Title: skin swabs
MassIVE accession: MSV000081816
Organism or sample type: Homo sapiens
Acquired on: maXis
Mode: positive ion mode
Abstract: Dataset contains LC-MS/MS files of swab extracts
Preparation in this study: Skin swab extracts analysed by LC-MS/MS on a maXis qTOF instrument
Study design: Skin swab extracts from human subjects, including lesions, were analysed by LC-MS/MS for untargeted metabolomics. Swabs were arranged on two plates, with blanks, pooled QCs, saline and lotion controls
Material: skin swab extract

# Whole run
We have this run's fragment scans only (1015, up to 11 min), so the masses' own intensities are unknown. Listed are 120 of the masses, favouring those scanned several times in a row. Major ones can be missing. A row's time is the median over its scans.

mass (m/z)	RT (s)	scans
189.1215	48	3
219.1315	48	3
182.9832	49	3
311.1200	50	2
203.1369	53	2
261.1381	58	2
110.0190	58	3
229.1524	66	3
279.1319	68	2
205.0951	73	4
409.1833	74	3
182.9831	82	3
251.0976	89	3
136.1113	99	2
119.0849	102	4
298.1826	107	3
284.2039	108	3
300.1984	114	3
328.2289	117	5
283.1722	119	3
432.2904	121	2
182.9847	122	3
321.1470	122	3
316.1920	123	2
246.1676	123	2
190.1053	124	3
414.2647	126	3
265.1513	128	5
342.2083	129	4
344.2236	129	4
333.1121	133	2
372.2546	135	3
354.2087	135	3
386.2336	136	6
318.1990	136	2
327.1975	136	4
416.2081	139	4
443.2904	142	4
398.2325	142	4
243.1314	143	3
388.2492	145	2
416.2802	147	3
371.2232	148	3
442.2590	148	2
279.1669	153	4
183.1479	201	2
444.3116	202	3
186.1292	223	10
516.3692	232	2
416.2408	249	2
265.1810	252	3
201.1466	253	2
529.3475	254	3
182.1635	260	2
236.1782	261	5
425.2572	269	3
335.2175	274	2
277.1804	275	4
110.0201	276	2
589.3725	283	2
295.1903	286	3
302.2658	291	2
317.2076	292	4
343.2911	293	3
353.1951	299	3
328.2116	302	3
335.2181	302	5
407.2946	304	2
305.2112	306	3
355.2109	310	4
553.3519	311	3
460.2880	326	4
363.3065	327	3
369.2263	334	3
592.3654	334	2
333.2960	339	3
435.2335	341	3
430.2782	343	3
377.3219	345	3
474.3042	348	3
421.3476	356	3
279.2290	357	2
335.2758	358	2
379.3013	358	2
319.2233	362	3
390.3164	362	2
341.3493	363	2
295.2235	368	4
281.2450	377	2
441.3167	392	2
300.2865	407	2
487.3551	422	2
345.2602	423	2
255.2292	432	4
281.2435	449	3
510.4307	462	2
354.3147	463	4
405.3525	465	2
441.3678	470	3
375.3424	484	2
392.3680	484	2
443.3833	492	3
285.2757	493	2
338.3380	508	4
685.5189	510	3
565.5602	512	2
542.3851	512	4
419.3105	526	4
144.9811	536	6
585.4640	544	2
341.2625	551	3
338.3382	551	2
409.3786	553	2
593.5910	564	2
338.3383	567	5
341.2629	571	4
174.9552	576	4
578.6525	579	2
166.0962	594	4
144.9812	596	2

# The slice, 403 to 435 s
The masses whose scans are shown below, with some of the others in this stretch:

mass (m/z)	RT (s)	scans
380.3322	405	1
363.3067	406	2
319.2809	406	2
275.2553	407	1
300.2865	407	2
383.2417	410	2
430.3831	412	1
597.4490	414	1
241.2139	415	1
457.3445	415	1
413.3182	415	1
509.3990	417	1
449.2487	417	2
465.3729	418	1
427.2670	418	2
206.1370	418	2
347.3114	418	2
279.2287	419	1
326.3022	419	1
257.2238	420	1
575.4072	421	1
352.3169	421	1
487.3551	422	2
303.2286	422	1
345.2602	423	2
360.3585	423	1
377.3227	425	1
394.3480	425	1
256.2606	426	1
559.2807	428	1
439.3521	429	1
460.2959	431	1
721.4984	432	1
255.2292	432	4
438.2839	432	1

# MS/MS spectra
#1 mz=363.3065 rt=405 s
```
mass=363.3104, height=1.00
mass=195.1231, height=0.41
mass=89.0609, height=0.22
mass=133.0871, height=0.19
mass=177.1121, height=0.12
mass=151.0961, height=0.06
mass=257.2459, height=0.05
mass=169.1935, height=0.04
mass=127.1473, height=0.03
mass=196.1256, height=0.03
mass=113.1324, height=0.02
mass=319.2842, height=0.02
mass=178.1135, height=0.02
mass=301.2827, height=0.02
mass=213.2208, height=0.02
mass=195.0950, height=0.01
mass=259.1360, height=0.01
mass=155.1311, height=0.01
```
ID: Tentatively 3,6,9,12-Tetraoxatetracosan-1-ol, CCCCCCCCCCCCOCCOCCOCCOCCO or a related isomer (C20H42O5, [M+H]+). Class: Organooxygen compounds.
Peak formulas, by exact mass:
  113.1324 = C8H17+
  127.1473 = C9H19+
  151.0961 = C6H15O4+
  169.1935 = C12H25+
  195.1231 = C8H19O5+
  213.2208 = C14H29O+
  257.2459 = C16H33O2+
  319.2842 = C18H39O4+ loss of C2H4O
Candidates for C20H42O5 [M+H]+, with the chance of each:
  3,6,9,12-Tetraoxatetracosan-1-ol, CCCCCCCCCCCCOCCOCCOCCOCCO (0.40)
  not listed (0.60)

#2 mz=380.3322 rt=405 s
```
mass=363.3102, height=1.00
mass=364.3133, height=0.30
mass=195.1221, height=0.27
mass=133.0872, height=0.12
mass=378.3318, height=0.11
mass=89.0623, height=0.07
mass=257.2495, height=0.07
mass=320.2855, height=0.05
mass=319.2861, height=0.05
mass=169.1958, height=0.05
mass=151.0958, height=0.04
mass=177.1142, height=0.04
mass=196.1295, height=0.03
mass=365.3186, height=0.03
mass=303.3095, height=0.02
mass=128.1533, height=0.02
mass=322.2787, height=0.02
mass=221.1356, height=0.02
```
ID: Appears at about the same time as scan 1, and together they fit one molecule, C20H42O5, as [M+H]+ there and [M+NH4]+ here. Likely 3,6,9,12-Tetraoxatetracosan-1-ol, CCCCCCCCCCCCOCCOCCOCCOCCO or a close isomer (C20H42O5, [M+NH4]+). Class: Organooxygen compounds.
Peak formulas, by exact mass:
  151.0958 = C6H15O4+
  169.1958 = C12H25+
  195.1221 = C8H19O5+
  319.2861 = C18H39O4+ loss of C2H7NO
  363.3102 = C20H43O5+ loss of NH3

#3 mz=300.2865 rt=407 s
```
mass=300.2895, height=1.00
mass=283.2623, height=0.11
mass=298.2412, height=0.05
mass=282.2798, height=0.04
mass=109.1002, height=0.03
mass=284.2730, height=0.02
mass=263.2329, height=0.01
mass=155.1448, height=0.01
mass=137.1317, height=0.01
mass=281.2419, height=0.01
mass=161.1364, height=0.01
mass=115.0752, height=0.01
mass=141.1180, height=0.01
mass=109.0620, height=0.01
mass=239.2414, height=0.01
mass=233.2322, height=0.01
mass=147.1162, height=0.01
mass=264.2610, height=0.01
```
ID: Tentatively Palmitoylethanolamide, CCCCCCCCCCCCCCCC(=O)NCCO or a related isomer (C18H37NO2, [M+H]+).
Peak formulas, by exact mass:
  109.1002 = C8H13+
  115.0752 = C6H11O2+
  137.1317 = C10H17+
  147.1162 = C11H15+
  282.2798 = C18H36NO+ loss of H2O
  283.2623 = C18H35O2+ loss of NH3
  300.2895 = precursor
Candidates for C18H37NO2 [M+H]+, with the chance of each:
  Palmitoylethanolamide, CCCCCCCCCCCCCCCC(=O)NCCO (0.19)
  N-(3-hydroxypropyl)pentadecanamide, CCCCCCCCCCCCCCC(=O)NCCCO (0.04)
  not listed (0.77)

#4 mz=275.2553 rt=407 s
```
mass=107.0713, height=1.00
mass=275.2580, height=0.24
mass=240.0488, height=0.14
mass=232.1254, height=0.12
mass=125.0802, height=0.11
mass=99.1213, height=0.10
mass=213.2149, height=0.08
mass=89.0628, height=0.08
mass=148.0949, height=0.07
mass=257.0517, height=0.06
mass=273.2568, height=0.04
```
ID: Ion C16H35O3+, likely [M+H]+ of C16H34O3; structure open. A better scan would help confirm this.
Peak formulas, by exact mass:
  107.0713 = C4H11O3+
  275.2580 = precursor
Candidates for C16H34O3 [M+H]+, with the chance of each:
  2-(2-dodecoxyethoxy)ethanol, CCCCCCCCCCCCOCCOCCO (0.35)
  not listed (0.65)

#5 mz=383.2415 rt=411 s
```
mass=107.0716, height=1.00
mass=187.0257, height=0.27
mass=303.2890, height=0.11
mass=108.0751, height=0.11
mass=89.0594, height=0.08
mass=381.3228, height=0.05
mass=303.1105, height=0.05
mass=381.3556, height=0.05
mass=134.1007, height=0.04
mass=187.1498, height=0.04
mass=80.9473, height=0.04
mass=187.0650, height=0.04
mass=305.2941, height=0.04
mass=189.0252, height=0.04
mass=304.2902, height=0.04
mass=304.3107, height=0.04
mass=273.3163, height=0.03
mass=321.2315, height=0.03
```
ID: Tentatively 2-(2-tetradecoxyethoxy)ethyl hydrogen sulfate, CCCCCCCCCCCCCCOCCOCCOS(=O)(=O)O or a related isomer (C18H38O6S, [M+H]+). Class: Organic sulfuric acids and derivatives. A better scan would help confirm this.
Peak formulas, by exact mass:
  89.0594 = C4H9O2+
  107.0716 = C4H11O3+
  303.2890 = C18H39O3+ loss of SO3

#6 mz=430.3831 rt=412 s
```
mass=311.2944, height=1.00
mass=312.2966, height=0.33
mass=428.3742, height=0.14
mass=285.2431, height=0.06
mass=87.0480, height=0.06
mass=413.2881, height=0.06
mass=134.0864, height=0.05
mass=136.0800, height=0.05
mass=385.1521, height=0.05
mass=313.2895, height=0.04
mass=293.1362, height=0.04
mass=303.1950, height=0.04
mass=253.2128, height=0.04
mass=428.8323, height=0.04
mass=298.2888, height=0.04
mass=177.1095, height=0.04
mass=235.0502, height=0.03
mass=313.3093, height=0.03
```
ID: Ion formula probably C25H52NO4+. A better scan would help confirm this.
Peak formulas, by exact mass:
  285.2431 = C17H33O3+
  311.2944 = C20H39O2+
  313.2895 = C23H37+
Candidates, with the chance of each:
  bis(2-hydroxyethyl)-methyl-(2-octadecanoyloxyethyl)azanium, CCCCCCCCCCCCCCCCCC(=O)OCC[N+](C)(CCO)CCO as [M]+ (0.43)
  2-(2-prop-2-enoxyethoxy)ethyl octadecanoate, C=CCOCCOCCOC(=O)CCCCCCCCCCCCCCCCC as [M+NH4]+ (0.03)
  not listed (0.54)

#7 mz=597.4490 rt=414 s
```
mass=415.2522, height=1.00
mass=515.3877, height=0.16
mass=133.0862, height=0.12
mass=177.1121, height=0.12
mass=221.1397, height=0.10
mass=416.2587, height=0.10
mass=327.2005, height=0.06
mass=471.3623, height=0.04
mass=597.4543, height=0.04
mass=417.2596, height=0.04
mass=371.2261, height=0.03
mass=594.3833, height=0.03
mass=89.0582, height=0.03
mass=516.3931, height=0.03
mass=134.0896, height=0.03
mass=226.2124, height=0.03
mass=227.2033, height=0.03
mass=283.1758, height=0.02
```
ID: Ion C31H65O10+, likely [M+H]+ of C31H64O10; structure open.
Peak formulas, by exact mass:
  133.0862 = C6H13O3+
  177.1121 = C8H17O4+
  221.1397 = C10H21O5+
  327.2005 = C14H31O8+
  415.2522 = C18H39O10+
  515.3877 = C29H55O7+
  597.4543 = precursor
Candidates for C31H64O10 [M+H]+, with the chance of each:
  CCCCCCCC(CCCCC)OCCOCCOCCOCCOCCOCCOCCOCCOCCO (0.07)
  CCCCCCCCCCCC(C)OCCOCCOCCOCCOCCOCCOCCOCCOCCO (in silico) (0.06)
  CCCCCCCCCCCCCOCCOCCOCCOCCOCCOCCOCCOCCOCCO (0.05)
  not listed (0.82)

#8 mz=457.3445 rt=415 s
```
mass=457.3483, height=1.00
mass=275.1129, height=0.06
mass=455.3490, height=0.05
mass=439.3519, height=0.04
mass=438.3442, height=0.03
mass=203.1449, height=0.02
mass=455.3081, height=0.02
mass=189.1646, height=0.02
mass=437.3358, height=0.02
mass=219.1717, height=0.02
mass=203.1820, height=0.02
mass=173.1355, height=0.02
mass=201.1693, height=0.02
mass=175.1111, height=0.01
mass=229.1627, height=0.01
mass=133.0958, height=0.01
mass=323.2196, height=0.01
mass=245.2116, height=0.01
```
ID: Precursor loses HF to 437.3358.

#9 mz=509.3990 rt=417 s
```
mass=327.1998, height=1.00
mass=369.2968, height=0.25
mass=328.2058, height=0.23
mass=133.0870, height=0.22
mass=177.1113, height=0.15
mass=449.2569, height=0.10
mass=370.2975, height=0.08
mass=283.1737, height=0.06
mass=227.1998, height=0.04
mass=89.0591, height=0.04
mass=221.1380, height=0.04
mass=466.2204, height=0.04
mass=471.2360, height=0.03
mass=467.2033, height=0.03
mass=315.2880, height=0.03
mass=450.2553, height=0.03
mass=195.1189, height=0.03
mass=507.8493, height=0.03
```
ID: Ion formula probably C34H53O3+. A better scan would help confirm this. Some main peaks are unassigned, so the spectrum may be mixed.

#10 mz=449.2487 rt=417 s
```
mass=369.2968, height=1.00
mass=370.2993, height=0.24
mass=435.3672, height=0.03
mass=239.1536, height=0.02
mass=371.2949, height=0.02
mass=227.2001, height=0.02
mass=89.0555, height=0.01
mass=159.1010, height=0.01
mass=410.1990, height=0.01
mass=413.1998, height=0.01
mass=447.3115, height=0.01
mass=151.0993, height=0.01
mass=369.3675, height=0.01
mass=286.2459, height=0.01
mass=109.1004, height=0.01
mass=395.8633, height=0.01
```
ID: Likely 2-[2-(2-tetradecoxyethoxy)ethoxy]ethyl hydrogen sulfate, CCCCCCCCCCCCCCOCCOCCOCCOS(=O)(=O)O or a close isomer (C20H42O7S, [M+Na]+). Class: Organic sulfuric acids and derivatives.
Peak formulas, by exact mass:
  369.2968 = C20H42NaO4+ loss of SO3

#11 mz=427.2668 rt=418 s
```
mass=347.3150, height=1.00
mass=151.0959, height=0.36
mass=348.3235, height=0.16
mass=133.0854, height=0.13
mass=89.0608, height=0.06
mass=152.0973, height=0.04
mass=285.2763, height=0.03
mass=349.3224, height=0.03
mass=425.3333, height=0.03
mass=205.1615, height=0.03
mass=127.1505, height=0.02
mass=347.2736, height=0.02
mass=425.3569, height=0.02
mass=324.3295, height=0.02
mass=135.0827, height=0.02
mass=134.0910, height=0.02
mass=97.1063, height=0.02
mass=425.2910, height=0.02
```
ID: Appears at about the same time as scan 10, and the two masses fit one molecule, C20H42O7S, as [M+Na]+ there and [M+H]+ here. Tentatively 2-[2-(2-tetradecoxyethoxy)ethoxy]ethyl hydrogen sulfate, CCCCCCCCCCCCCCOCCOCCOCCOS(=O)(=O)O or a related isomer (C20H42O7S, [M+H]+). Class: Organic sulfuric acids and derivatives.
Peak formulas, by exact mass:
  89.0608 = C4H9O2+
  133.0854 = C6H13O3+
  151.0959 = C6H15O4+
  347.3150 = C20H43O4+ loss of SO3

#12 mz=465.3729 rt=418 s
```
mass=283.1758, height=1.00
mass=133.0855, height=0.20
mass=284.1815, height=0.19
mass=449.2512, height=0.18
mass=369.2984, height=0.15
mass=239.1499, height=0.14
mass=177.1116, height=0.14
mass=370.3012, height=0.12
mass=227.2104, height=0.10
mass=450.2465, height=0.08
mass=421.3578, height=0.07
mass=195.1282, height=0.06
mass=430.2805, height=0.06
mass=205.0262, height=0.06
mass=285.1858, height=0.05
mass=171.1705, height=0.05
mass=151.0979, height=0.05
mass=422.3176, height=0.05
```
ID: Ion formula probably C25H53O7+. A better scan would help confirm this.
Peak formulas, by exact mass:
  151.0979 = C6H15O4+
  239.1499 = C10H23O6+
  283.1758 = C12H27O7+
  369.2984 = C22H41O4+
Candidates for C25H52O7 [M+H]+, with the chance of each:
  CCCCCCCCCCCCCOCCOCCOCCOCCOCCOCCO (0.07)
  CCCCCCCCC(CCCC)OCCOCCOCCOCCOCCOCCO (0.03)
  CCCCCCCC(CCCCC)OCCOCCOCCOCCOCCOCCO (0.03)
  CCCCCCC(CCCCC)COCCOCCOCCOCCOCCOCCO (0.03)
  CC(C)CCCCCCCCCCOCCOCCOCCOCCOCCOCCO (0.03)
  not listed (0.81)

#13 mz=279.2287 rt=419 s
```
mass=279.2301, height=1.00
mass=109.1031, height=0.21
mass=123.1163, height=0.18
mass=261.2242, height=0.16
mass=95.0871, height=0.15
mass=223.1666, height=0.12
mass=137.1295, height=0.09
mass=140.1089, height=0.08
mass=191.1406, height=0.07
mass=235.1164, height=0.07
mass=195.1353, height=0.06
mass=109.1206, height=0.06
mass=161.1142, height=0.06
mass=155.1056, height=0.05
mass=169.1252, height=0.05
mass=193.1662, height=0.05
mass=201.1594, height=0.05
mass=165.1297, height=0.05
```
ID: Composition C18H31O2+; not identified further. A better scan would help confirm this.

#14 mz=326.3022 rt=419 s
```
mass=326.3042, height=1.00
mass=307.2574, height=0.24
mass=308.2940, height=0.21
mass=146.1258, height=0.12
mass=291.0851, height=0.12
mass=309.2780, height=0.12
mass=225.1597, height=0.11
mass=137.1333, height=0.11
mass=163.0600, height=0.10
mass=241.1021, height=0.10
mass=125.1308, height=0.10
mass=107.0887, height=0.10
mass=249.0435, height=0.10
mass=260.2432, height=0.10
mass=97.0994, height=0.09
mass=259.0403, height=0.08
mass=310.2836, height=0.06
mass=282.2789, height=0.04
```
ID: Ion formula probably C20H40NO2+. A better scan would help confirm this.

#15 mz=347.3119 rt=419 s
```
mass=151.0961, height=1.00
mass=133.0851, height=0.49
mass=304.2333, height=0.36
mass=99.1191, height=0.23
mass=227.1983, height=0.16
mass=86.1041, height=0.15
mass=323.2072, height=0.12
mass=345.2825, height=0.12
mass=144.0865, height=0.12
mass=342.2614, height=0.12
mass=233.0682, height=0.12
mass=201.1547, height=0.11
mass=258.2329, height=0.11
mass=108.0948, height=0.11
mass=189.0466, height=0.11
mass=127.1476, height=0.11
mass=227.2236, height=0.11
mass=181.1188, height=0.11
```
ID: Ion formula probably C20H43O4+. Possibly formed in the source.

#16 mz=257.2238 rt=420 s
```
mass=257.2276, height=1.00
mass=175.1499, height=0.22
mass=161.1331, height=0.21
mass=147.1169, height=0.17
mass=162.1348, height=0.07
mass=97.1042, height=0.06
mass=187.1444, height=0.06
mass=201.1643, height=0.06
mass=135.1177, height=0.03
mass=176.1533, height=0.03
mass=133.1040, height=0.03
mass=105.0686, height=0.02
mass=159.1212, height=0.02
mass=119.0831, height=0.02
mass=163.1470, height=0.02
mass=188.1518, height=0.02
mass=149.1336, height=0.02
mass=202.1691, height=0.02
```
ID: Ion formula probably C19H29+.
Peak formulas, by exact mass:
  105.0686 = C8H9+
  135.1177 = C10H15+
  147.1169 = C11H15+
  149.1336 = C11H17+
  161.1331 = C12H17+ loss of C7H12
  163.1470 = C12H19+ loss of C7H10
  175.1499 = C13H19+ loss of C6H10
  201.1643 = C15H21+ loss of C4H8
  257.2276 = precursor

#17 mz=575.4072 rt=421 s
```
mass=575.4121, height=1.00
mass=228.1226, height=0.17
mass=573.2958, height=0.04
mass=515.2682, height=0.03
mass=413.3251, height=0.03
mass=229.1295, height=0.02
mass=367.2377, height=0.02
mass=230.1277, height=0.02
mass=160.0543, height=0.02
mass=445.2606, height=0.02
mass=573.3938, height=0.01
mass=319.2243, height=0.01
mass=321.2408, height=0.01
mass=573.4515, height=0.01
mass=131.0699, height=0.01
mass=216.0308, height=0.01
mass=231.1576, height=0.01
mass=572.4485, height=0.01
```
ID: Ion formula probably C29H60NaO9+. This ion alone may not settle the call.

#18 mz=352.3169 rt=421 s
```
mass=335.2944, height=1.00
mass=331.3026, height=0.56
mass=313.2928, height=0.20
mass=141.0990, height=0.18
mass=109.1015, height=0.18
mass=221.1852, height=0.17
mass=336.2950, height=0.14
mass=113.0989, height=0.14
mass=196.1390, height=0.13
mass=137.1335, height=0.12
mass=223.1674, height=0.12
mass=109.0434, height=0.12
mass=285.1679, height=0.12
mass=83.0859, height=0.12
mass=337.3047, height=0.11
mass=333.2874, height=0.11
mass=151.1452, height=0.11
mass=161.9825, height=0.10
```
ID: By mass alone: 137.1335 C10H17+, 83.0859 C6H11+.

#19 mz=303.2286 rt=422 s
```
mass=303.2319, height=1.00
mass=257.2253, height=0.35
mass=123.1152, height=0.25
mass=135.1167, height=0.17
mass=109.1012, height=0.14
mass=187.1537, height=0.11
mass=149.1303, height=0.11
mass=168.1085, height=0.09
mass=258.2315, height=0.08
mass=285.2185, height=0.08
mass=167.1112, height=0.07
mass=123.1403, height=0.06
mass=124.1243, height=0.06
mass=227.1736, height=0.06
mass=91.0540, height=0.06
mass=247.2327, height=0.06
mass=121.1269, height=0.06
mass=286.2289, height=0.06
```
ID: Ion formula probably C20H31O2+.

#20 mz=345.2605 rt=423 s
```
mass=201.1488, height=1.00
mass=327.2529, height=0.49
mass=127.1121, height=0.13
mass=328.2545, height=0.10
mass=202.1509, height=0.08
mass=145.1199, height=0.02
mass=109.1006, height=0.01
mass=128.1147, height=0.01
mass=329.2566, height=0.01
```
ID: Ion formula probably C19H37O5+.
Peak formulas, by exact mass:
  127.1121 = C8H15O+
  201.1488 = C11H21O3+
  327.2529 = C19H35O4+ loss of H2O

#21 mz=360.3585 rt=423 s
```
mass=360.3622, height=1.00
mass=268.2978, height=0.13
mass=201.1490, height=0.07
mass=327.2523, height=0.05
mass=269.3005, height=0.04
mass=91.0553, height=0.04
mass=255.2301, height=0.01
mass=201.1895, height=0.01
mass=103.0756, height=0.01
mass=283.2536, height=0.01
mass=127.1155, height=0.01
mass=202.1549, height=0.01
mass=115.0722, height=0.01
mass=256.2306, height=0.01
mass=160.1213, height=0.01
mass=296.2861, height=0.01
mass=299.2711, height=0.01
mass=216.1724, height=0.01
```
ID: Tentatively Cetalkonium, CCCCCCCCCCCCCCCC[N+](C)(C)Cc1ccccc1 or a related isomer (C25H46N, [M]+).
Peak formulas, by exact mass:
  91.0553 = C7H7+
  268.2978 = C18H38N+ loss of C7H8
  360.3622 = precursor
Candidates, with the chance of each:
  Cetalkonium, CCCCCCCCCCCCCCCC[N+](C)(C)Cc1ccccc1 as [M]+ (0.47)
  N-benzyl-N-methylheptadecan-1-amine, CCCCCCCCCCCCCCCCCN(C)Cc1ccccc1 as [M+H]+ (0.03)
  not listed (0.50)

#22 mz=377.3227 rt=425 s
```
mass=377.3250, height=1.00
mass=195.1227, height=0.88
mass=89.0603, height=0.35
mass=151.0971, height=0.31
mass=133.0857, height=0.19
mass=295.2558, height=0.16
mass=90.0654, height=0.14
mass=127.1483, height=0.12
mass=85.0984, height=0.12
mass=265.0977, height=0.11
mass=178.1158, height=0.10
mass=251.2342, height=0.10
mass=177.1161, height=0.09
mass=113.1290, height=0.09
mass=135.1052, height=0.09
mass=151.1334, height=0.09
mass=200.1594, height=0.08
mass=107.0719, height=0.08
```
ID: Ion C21H45O5+, likely [M+H]+ of C21H44O5; structure open. A better scan would help confirm this.
Peak formulas, by exact mass:
  107.0719 = C4H11O3+
  127.1483 = C9H19+
  151.0971 = C6H15O4+
  195.1227 = C8H19O5+
  377.3250 = precursor
Candidates for C21H44O5 [M+H]+, with the chance of each:
  2-[2-[2-(2-tridecoxyethoxy)ethoxy]ethoxy]ethanol, CCCCCCCCCCCCCOCCOCCOCCOCCO (0.31)
  2-[2-[2-(2-tridecan-6-yloxyethoxy)ethoxy]ethoxy]ethanol, CCCCCCCC(CCCCC)OCCOCCOCCOCCO (0.05)
  2-[2-[2-(2-tridecan-7-yloxyethoxy)ethoxy]ethoxy]ethanol, CCCCCCC(CCCCCC)OCCOCCOCCOCCO (0.05)
  1-[2-[2-[2-(2-hexoxyethoxy)ethoxy]ethoxy]ethoxy]heptane, CCCCCCCOCCOCCOCCOCCOCCCCCC (0.04)
  2-[2-[2-(2-tridecan-5-yloxyethoxy)ethoxy]ethoxy]ethanol, CCCCCCCCC(CCCC)OCCOCCOCCOCCO (0.04)
  not listed (0.51)

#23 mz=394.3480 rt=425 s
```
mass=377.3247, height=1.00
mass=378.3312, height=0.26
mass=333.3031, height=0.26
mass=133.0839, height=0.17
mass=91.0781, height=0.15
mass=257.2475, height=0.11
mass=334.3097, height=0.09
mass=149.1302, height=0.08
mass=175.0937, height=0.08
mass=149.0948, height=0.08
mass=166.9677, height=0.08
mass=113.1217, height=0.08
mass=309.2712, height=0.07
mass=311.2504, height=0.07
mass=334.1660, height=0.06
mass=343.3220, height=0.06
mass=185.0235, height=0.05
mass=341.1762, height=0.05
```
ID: Appears at about the same time as scan 22, and the two masses fit one molecule, C21H44O5, as [M+H]+ there and [M+NH4]+ here. The ion is then C21H48NO5+.
Peak formulas, by exact mass:
  149.0948 = C10H13O+
  333.3031 = C19H41O4+ loss of C2H7NO
  377.3247 = C21H45O5+ loss of NH3
Candidates for C21H44O5 [M+NH4]+, with the chance of each:
  2-[2-[2-(2-tridecoxyethoxy)ethoxy]ethoxy]ethanol, CCCCCCCCCCCCCOCCOCCOCCOCCO (0.19)
  2-[2-[2-[2-(11-methyldodecoxy)ethoxy]ethoxy]ethoxy]ethanol, CC(C)CCCCCCCCCCOCCOCCOCCOCCO (0.08)
  CCCCCCCCCC(C)CCOCCOCCOCCOCCO (in silico) (0.03)
  not listed (0.70)

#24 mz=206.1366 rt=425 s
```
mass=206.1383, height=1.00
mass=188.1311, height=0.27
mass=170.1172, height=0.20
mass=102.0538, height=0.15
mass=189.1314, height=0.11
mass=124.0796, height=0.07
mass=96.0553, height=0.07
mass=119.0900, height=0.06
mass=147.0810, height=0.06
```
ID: Composition C9H20NO4+; not identified further. A better scan would help confirm this.

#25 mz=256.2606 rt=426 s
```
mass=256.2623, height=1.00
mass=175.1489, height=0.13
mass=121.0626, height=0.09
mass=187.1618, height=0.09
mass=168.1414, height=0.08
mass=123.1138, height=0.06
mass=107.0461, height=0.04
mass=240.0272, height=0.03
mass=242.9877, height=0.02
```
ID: Ion formula probably C16H34NO+. A better scan would help confirm this.

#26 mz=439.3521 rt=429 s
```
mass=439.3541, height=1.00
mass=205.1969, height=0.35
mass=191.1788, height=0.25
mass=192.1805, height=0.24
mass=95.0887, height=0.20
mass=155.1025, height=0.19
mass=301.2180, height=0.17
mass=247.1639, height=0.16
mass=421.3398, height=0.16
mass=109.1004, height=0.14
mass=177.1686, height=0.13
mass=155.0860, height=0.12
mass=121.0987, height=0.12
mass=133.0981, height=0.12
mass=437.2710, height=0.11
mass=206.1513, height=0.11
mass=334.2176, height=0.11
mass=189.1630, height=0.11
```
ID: Composition C30H47O2+; not identified further. A better scan would help confirm this.

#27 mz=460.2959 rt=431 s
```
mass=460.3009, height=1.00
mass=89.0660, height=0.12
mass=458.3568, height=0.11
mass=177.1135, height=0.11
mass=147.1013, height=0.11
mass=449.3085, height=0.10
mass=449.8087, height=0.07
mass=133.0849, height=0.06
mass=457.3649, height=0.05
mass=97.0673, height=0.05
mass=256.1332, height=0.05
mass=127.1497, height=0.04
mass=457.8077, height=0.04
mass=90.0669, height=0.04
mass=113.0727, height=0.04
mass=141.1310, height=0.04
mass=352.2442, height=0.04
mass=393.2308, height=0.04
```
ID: By mass alone: 127.1497 C9H19+, 113.0727 C5H9N2O+.

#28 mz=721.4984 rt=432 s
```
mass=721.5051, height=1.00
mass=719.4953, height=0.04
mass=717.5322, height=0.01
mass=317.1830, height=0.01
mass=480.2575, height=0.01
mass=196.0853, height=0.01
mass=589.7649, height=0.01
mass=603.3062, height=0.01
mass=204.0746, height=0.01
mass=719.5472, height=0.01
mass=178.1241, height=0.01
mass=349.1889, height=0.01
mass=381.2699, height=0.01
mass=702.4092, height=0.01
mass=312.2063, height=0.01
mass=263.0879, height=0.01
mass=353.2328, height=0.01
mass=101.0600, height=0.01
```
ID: Ion formula probably C36H74NaO12+. This ion alone may not settle the call.

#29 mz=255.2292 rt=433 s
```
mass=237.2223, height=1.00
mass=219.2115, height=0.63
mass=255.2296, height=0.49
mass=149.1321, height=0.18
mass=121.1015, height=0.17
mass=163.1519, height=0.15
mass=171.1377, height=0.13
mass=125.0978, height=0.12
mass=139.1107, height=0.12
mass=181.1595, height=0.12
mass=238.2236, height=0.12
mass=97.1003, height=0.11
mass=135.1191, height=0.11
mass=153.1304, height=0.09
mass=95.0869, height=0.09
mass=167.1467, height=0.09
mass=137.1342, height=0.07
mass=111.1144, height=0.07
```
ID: Ion formula probably C16H31O2+.
Peak formulas, by exact mass:
  95.0869 = C7H11+
  97.1003 = C7H13+
  121.1015 = C9H13+
  125.0978 = C8H13O+
  137.1342 = C10H17+
  139.1107 = C9H15O+
  171.1377 = C10H19O2+ loss of C6H12
  181.1595 = C12H21O+ loss of C4H10O
  219.2115 = C16H27+ loss of 2 H2O
  237.2223 = C16H29O+ loss of H2O
  255.2296 = precursor

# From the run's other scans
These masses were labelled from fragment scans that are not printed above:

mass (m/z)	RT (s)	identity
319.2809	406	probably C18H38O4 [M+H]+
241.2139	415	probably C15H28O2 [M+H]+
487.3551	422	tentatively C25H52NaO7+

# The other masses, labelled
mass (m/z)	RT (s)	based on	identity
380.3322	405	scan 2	likely 3,6,9,12-Tetraoxatetracosan-1-ol or an isomer, C20H42O5 [M+NH4]+, usually a lab contaminant
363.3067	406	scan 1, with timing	probably [M+H]+ of the molecule that gives 380.3322 (likely 3,6,9,12-Tetraoxatetracosan-1-ol or an isomer), usually a lab contaminant
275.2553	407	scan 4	probably C16H34O3 [M+H]+
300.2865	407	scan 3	tentatively Palmitoylethanolamide or an isomer, C18H37NO2 [M+H]+
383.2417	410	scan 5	tentatively 2-(2-tetradecoxyethoxy)ethyl hydrogen sulfate or an isomer, C18H38O6S [M+H]+, usually a lab contaminant
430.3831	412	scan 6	tentatively C25H52NO4+
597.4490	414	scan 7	probably C31H64O10 [M+H]+
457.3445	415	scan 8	no label
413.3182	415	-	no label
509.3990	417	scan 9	tentatively C34H53O3+ (the spectrum may be mixed)
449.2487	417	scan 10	likely 2-[2-(2-tetradecoxyethoxy)ethoxy]ethyl hydrogen sulfate or an isomer, C20H42O7S [M+Na]+, usually a lab contaminant
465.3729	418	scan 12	tentatively C25H53O7+
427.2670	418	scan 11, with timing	probably [M+H]+ of the molecule that gives 449.2487 (C20H42O7S), usually a lab contaminant
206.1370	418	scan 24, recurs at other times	probably C9H20NO4+ (perhaps background, or a peak's tail)
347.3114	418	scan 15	tentatively C20H43O4+
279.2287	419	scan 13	probably C18H31O2+
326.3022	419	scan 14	tentatively C20H40NO2+
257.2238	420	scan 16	tentatively C19H29+
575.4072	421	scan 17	tentatively C29H60NaO9+
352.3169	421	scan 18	no label
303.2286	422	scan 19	tentatively C20H31O2+
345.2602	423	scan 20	tentatively C19H37O5+
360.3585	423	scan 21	tentatively Cetalkonium or an isomer, C25H46N [M]+, usually a lab contaminant
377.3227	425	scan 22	probably C21H44O5 [M+H]+
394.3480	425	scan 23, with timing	probably [M+NH4]+ of the molecule that gives 377.3227 (C21H44O5)
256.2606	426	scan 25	tentatively C16H34NO+
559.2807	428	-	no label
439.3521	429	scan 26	probably C30H47O2+
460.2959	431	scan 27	no label
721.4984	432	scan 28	tentatively C36H74NaO12+
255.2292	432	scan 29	tentatively C16H31O2+
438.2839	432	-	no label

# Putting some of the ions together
- At 405 s, 2 masses probably come from one molecule, likely 3,6,9,12-Tetraoxatetracosan-1-ol or an isomer (C20H42O5), usually a lab contaminant: 380.3322 [M+NH4]+ and 363.3067 [M+H]+.
- At 417 s, 2 masses probably come from one molecule, likely 2-[2-(2-tetradecoxyethoxy)ethoxy]ethyl hydrogen sulfate or an isomer (C20H42O7S), usually a lab contaminant: 449.2487 [M+Na]+ and 427.2670 [M+H]+.
- At 425 s, 2 masses probably come from one molecule, C21H44O5: 377.3227 [M+H]+ and 394.3480 [M+NH4]+.